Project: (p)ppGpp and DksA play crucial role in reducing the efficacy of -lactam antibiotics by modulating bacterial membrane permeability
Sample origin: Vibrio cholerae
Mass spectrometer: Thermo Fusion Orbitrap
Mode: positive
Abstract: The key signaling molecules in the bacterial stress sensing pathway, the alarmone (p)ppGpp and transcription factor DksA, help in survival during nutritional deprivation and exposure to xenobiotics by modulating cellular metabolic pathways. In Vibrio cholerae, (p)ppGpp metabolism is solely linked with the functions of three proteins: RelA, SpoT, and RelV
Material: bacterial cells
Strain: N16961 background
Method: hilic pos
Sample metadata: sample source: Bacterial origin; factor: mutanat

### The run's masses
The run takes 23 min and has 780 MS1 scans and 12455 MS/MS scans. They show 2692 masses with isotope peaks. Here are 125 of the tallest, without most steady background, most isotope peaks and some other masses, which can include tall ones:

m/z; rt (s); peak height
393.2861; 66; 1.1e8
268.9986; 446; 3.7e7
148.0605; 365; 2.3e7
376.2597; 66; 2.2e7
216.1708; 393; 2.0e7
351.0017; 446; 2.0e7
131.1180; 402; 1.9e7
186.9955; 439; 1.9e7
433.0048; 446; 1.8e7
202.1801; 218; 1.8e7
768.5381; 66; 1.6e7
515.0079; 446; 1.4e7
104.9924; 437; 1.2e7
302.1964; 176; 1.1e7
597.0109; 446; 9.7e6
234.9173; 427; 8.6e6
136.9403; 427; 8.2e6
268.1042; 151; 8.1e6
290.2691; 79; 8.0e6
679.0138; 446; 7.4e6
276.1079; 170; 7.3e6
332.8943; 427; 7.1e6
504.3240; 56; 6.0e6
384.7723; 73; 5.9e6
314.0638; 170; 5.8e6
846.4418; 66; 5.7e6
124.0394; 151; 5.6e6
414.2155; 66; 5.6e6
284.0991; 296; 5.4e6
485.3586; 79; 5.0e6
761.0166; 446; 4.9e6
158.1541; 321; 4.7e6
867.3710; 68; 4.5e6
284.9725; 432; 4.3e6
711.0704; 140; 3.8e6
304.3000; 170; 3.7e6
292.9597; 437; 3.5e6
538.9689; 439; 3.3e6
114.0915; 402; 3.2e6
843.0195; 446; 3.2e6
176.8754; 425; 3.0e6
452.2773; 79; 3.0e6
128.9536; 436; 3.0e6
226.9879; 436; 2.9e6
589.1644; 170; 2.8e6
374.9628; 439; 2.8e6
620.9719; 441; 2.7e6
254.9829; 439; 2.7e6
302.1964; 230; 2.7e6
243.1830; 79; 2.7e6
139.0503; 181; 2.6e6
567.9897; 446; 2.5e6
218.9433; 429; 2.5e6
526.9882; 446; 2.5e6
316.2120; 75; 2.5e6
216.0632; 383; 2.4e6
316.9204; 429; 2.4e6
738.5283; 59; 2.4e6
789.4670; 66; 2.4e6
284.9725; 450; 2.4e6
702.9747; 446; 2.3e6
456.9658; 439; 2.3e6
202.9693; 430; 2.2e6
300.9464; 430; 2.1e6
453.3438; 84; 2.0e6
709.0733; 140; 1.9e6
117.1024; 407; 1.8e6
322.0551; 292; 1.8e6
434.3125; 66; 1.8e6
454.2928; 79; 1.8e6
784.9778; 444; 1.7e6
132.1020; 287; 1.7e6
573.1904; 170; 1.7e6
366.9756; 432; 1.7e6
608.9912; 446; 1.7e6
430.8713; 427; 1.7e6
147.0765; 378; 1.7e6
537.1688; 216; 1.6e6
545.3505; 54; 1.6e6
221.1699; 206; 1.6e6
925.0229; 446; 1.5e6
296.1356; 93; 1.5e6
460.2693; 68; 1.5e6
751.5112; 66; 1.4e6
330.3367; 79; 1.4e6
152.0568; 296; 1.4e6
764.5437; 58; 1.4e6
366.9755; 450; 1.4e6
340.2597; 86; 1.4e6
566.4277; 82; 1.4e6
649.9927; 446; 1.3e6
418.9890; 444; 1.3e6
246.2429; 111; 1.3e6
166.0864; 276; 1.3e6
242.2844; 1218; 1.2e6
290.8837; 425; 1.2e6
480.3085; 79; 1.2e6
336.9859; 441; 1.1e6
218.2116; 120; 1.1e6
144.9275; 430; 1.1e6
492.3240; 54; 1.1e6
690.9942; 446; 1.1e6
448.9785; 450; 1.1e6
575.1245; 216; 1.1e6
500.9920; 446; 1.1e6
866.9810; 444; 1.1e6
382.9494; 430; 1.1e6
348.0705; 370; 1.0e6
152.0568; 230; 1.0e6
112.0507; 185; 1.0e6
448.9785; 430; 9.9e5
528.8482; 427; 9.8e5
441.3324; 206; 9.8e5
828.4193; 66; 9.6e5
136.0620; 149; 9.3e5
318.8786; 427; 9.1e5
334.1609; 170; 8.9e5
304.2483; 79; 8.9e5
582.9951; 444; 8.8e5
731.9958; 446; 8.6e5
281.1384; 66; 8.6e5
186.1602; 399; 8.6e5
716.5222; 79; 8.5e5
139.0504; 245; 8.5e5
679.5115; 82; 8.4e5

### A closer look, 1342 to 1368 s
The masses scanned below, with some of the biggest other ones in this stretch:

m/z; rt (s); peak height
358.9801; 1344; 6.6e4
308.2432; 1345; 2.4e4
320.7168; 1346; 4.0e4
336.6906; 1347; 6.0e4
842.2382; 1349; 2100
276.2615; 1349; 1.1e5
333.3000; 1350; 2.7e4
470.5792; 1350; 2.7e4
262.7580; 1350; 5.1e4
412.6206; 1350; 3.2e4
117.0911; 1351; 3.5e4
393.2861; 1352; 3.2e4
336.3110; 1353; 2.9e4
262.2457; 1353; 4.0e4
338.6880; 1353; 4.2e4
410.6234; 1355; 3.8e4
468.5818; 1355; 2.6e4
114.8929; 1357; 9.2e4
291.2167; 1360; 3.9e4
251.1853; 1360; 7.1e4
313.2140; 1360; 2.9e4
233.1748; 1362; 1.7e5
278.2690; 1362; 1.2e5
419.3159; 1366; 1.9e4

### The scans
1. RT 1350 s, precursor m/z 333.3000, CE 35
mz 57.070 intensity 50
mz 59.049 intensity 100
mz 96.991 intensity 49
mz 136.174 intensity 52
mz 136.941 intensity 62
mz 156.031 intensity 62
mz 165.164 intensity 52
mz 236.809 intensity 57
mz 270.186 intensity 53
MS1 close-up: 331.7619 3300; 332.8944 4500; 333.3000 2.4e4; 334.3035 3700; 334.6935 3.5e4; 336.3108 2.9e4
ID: Tentative composition C19H41O4+. Much of the strong signal is not assigned to this ion.

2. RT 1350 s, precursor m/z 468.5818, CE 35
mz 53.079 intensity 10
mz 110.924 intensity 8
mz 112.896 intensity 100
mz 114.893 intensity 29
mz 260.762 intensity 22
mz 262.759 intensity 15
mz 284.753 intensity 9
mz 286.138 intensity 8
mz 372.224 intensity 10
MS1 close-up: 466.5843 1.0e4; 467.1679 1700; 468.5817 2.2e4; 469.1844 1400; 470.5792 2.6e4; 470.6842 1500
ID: Likely inorganic or metal-containing ion. Estimated probability 0.80.

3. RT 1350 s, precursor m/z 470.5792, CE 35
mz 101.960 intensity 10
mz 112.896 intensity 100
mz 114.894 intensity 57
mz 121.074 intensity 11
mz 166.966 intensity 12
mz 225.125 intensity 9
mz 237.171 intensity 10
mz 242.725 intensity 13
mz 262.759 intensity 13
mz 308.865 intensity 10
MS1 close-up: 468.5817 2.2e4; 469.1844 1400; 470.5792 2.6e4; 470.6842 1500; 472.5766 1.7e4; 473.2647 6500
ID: Likely inorganic or metal-containing ion. Estimated probability 0.80.

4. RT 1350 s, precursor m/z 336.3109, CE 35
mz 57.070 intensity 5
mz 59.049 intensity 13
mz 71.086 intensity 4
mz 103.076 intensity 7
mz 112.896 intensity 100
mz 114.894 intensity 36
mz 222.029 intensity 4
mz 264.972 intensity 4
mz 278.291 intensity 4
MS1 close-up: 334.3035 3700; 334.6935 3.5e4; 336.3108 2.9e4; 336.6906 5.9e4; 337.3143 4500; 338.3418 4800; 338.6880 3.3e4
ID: Tentative composition C18H42NO4+. Much of the strong signal is not assigned to this ion. The spectrum may be mixed.

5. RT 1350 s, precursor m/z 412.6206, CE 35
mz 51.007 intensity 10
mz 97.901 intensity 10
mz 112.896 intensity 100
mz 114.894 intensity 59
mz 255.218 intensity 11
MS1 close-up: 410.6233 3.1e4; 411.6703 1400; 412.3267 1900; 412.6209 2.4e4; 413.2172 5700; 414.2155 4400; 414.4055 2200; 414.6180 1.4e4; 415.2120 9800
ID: Likely inorganic or metal-containing ion. A better scan would help confirm this. Estimated probability 0.78.

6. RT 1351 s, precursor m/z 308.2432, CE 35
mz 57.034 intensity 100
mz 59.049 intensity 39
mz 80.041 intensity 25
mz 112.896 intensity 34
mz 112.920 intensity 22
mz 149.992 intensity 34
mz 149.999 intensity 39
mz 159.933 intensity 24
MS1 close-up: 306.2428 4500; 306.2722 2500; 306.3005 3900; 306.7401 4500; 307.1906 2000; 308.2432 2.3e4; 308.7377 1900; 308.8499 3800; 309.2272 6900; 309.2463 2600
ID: Tentative composition C15H34NO5+. A better scan would help confirm this. Much of the strong signal is not assigned to this ion.

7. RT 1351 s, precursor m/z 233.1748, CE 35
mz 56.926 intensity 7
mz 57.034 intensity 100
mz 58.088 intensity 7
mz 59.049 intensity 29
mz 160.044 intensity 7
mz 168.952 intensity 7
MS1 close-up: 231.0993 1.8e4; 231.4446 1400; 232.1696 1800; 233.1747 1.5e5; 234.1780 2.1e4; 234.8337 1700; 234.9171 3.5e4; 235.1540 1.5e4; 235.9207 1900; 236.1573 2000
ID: Tentative composition C12H25O4+. Estimated probability 0.88.
Possible structures (probability): 0.06 Tetrapropylene glycol, CC(O)COC(C)COC(C)COC(C)CO as [M+H-H2O]+; 0.05 CC=COC(C)COCC(C)OCC(C)O as [M+H]+ (in silico); 0.89 not listed
Peaks: m/z 59.049 C3H7O+; m/z 57.034 C3H5O+

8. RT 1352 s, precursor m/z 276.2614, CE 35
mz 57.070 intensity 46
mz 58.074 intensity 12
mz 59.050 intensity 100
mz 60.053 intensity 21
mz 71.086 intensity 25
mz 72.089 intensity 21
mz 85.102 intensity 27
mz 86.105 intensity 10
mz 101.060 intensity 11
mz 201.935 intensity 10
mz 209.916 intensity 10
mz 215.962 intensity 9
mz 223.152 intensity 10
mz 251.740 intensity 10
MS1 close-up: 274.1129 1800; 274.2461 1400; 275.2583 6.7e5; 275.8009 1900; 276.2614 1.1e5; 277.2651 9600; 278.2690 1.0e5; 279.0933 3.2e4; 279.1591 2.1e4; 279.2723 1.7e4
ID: Ion C16H35O3+, likely [M+H]+ of C16H34O3; structure open. What was isolated is the M+1 isotope of that ion. Estimated probability 0.92.

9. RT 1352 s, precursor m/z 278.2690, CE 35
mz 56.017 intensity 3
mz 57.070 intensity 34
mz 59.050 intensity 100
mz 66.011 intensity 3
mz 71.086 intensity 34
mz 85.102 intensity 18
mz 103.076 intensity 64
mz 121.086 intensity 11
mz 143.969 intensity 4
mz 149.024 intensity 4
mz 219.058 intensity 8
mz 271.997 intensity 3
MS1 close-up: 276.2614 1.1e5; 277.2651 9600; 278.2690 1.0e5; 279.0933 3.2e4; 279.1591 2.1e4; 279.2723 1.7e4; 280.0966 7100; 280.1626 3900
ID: [M+NH4]+ of C15H32O3; a weak lead is 1-[2-(2-methoxyethoxy)ethoxy]decane, CCCCCCCCCCOCCOCCOC or something close to it. Estimated probability 0.52. Class: Organooxygen compounds.
Peaks: m/z 121.086 C5H13O3+; m/z 103.076 C5H11O2+; m/z 85.102 C6H13+; m/z 71.086 C5H11+; m/z 59.050 C3H7O+; m/z 57.070 C4H9+

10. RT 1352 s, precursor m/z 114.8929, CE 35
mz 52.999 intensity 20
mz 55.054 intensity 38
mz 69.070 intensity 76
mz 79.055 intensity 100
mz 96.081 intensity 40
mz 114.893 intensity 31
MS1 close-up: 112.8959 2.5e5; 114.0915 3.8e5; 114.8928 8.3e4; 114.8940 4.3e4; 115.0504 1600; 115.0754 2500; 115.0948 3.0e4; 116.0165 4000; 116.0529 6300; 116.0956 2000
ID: Formula: undetermined. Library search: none.

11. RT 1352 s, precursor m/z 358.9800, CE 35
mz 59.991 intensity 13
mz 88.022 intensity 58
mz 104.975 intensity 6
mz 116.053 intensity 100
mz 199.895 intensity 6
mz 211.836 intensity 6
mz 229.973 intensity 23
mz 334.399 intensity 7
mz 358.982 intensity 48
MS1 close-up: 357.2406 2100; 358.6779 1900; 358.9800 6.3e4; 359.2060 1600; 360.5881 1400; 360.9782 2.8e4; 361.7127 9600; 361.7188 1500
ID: Likely aluminium adduct ion: AlC15H8O7S+. Estimated probability 0.62.

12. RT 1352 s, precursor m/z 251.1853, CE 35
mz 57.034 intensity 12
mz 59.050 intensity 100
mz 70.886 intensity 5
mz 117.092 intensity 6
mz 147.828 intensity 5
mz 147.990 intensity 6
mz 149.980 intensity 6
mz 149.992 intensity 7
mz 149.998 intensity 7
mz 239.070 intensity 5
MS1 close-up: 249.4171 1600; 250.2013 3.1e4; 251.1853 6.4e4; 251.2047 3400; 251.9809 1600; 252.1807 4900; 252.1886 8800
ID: [M+H]+ of C12H26O5; best candidate, uncertain: Tetrapropylene glycol, CC(O)COC(C)COC(C)COC(C)CO. A better scan would help confirm this. Estimated probability 0.59.
Possible structures for C12H26O5 [M+H]+ (probability): 0.59 Tetrapropylene glycol, CC(O)COC(C)COC(C)COC(C)CO; 0.06 CC(O)COC(C)COCC(C)OCC(C)O; 0.03 CCC(O)OC(C)COCC(C)OC(O)CC; 0.32 not listed
Peaks: m/z 117.092 C6H13O2+; m/z 59.050 C3H7O+; m/z 57.034 C3H5O+

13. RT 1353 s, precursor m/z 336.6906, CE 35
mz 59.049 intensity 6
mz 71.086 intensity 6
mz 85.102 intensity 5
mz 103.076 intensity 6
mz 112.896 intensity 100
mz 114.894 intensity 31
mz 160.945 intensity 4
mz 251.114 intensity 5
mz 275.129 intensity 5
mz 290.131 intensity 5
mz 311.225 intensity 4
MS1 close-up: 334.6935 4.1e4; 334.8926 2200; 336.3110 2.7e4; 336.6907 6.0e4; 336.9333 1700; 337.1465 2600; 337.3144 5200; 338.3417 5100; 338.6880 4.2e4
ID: Likely inorganic or metal-containing ion. Estimated probability 0.80.

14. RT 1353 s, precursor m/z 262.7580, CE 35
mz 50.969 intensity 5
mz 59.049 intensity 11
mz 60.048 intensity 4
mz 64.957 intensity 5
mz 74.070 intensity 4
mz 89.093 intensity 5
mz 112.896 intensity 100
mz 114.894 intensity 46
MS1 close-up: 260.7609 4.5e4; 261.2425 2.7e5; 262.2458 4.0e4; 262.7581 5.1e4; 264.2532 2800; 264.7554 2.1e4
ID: Likely inorganic or metal-containing ion. A better scan would help confirm this. Estimated probability 0.78.

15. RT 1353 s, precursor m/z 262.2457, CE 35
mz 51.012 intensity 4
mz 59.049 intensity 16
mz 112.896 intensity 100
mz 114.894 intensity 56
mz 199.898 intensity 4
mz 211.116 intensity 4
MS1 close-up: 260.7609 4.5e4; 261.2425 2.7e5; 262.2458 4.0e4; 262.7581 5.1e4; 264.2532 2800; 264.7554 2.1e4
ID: Ion formula C15H33O3+; adduct and structure open. What was isolated is the M+1 isotope of that ion. The spectrum may be mixed.

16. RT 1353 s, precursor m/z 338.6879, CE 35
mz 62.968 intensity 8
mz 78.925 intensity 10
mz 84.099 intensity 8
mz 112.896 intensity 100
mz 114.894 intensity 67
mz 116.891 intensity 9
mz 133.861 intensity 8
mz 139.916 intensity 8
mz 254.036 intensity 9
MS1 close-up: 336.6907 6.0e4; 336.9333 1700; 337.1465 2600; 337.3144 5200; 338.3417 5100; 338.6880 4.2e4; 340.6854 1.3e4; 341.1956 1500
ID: Likely inorganic or metal-containing ion. A better scan would help confirm this. Estimated probability 0.78.

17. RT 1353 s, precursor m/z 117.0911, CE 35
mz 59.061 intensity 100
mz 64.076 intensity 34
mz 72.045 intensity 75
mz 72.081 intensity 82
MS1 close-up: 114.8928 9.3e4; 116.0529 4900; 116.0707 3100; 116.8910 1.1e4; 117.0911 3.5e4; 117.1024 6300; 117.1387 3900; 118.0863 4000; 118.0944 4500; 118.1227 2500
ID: Ion C6H13O2+, likely [M+H]+ of C6H12O2; structure open. Much of the strong signal is not assigned to this ion.

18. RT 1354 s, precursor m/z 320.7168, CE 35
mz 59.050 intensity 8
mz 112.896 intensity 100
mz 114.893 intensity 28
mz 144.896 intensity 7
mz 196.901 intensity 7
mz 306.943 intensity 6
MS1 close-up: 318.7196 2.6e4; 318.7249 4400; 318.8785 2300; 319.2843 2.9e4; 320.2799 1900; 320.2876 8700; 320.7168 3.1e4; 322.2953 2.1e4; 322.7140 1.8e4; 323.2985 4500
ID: Likely inorganic or metal-containing ion. A better scan would help confirm this. Estimated probability 0.78.

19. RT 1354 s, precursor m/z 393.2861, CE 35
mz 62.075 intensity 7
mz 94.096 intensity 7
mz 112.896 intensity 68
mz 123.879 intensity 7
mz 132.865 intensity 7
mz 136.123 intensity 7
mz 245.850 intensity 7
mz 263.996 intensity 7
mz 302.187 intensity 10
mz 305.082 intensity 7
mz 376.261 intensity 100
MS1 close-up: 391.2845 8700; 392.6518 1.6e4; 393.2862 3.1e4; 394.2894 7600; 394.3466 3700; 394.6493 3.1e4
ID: Tentative composition C21H37N4O3+. A better scan would help confirm this. Estimated probability 0.72.
Peaks: m/z 376.261 C21H34N3O3+ loss of NH3

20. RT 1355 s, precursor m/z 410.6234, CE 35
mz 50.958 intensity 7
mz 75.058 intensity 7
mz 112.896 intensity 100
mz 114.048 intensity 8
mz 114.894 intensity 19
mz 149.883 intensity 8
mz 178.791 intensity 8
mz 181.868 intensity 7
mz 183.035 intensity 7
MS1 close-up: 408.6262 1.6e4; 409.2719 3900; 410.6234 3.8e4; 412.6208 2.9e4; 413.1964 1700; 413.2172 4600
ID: Likely inorganic or metal-containing ion. Estimated probability 0.65.

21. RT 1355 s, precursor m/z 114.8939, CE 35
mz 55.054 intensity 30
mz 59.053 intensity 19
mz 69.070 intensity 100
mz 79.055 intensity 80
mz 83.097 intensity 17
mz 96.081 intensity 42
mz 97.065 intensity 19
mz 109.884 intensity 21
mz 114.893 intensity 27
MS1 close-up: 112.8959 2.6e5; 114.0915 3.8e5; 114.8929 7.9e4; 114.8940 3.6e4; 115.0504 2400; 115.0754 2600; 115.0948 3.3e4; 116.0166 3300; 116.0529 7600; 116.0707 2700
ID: Formula: undetermined. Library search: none.

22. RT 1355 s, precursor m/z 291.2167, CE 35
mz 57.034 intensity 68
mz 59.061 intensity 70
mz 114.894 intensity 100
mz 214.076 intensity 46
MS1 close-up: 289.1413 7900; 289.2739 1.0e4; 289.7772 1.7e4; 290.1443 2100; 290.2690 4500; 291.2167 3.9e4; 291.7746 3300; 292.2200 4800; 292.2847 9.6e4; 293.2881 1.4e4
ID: Tentative composition C15H31O5+. Much of the strong signal is not assigned to this ion.

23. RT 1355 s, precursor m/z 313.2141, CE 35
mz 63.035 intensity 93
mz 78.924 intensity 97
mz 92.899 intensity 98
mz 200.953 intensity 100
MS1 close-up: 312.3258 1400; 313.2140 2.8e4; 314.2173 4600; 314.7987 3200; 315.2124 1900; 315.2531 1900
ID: Ion formula C16H34KO3+; adduct and structure open. Another ion of the same compound would help confirm this. Much of the strong signal is not assigned to this ion.

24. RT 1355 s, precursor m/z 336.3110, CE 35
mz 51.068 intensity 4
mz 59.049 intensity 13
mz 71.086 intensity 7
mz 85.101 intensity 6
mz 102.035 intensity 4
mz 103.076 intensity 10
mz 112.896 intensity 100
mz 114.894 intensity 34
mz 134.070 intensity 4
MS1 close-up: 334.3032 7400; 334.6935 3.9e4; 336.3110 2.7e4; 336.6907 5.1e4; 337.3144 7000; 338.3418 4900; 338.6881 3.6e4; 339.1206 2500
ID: Tentative composition C18H42NO4+. Much of the strong signal is not assigned to this ion. The spectrum may be mixed.

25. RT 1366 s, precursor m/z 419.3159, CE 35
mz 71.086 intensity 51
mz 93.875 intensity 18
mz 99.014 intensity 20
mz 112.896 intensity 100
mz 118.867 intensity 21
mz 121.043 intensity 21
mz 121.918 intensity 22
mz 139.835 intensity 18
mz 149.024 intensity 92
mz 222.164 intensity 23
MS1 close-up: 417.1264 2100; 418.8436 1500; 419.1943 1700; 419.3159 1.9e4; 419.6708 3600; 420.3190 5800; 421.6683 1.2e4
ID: Tentative composition C26H43O4+. Much of the strong signal is not assigned to this ion.

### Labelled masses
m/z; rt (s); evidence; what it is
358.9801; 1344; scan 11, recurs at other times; probably an aluminium adduct ion (perhaps background, or a peak's tail)
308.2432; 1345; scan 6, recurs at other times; tentatively C15H34NO5+ (the spectrum may be mixed) (perhaps background, or a peak's tail)
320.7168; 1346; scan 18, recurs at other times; probably an inorganic or metal-containing ion (perhaps background, or a peak's tail)
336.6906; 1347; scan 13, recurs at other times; probably an inorganic or metal-containing ion (perhaps background, or a peak's tail)
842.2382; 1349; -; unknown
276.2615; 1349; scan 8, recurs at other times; perhaps an isotope peak of C16H35O3+ (perhaps background, or a peak's tail)
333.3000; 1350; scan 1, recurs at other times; tentatively C19H41O4+ (the spectrum may be mixed) (perhaps background, or a peak's tail)
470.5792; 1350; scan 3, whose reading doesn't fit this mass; unknown
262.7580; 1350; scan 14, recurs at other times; probably an inorganic or metal-containing ion (perhaps background, or a peak's tail)
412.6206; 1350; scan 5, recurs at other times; probably an inorganic or metal-containing ion (perhaps background, or a peak's tail)
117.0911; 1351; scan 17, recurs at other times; probably C6H12O2 [M+H]+ (the spectrum may be mixed) (perhaps background, or a peak's tail)
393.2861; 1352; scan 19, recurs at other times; tentatively C21H37N4O3+ (perhaps background, or a peak's tail)
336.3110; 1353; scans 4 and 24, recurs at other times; tentatively C18H42NO4+ (the spectrum may be mixed) (perhaps background, or a peak's tail)
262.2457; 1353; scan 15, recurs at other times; perhaps an isotope peak of C15H33O3+ (perhaps background, or a peak's tail)
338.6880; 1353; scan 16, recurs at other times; probably an inorganic or metal-containing ion (perhaps background, or a peak's tail)
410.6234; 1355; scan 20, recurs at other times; probably an inorganic or metal-containing ion (perhaps background, or a peak's tail)
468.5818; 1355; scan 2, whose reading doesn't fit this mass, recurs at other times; unknown (perhaps background, or a peak's tail)
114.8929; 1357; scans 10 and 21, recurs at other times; unknown (perhaps background, or a peak's tail)
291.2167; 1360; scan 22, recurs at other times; tentatively C15H31O5+ (the spectrum may be mixed) (perhaps background, or a peak's tail)
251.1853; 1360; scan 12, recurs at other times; tentatively Tetrapropylene glycol, C12H26O5 [M+H]+, usually a lab contaminant (perhaps background, or a peak's tail)
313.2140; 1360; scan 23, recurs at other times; probably C16H34KO3+ (the spectrum may be mixed) (perhaps background, or a peak's tail)
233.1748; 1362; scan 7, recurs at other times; tentatively C12H25O4+ (perhaps background, or a peak's tail)
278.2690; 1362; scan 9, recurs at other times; tentatively 1-[2-(2-methoxyethoxy)ethoxy]decane or an isomer, C15H32O3 [M+NH4]+, usually a lab contaminant (perhaps background, or a peak's tail)
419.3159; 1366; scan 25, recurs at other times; tentatively C26H43O4+ (the spectrum may be mixed) (perhaps background, or a peak's tail)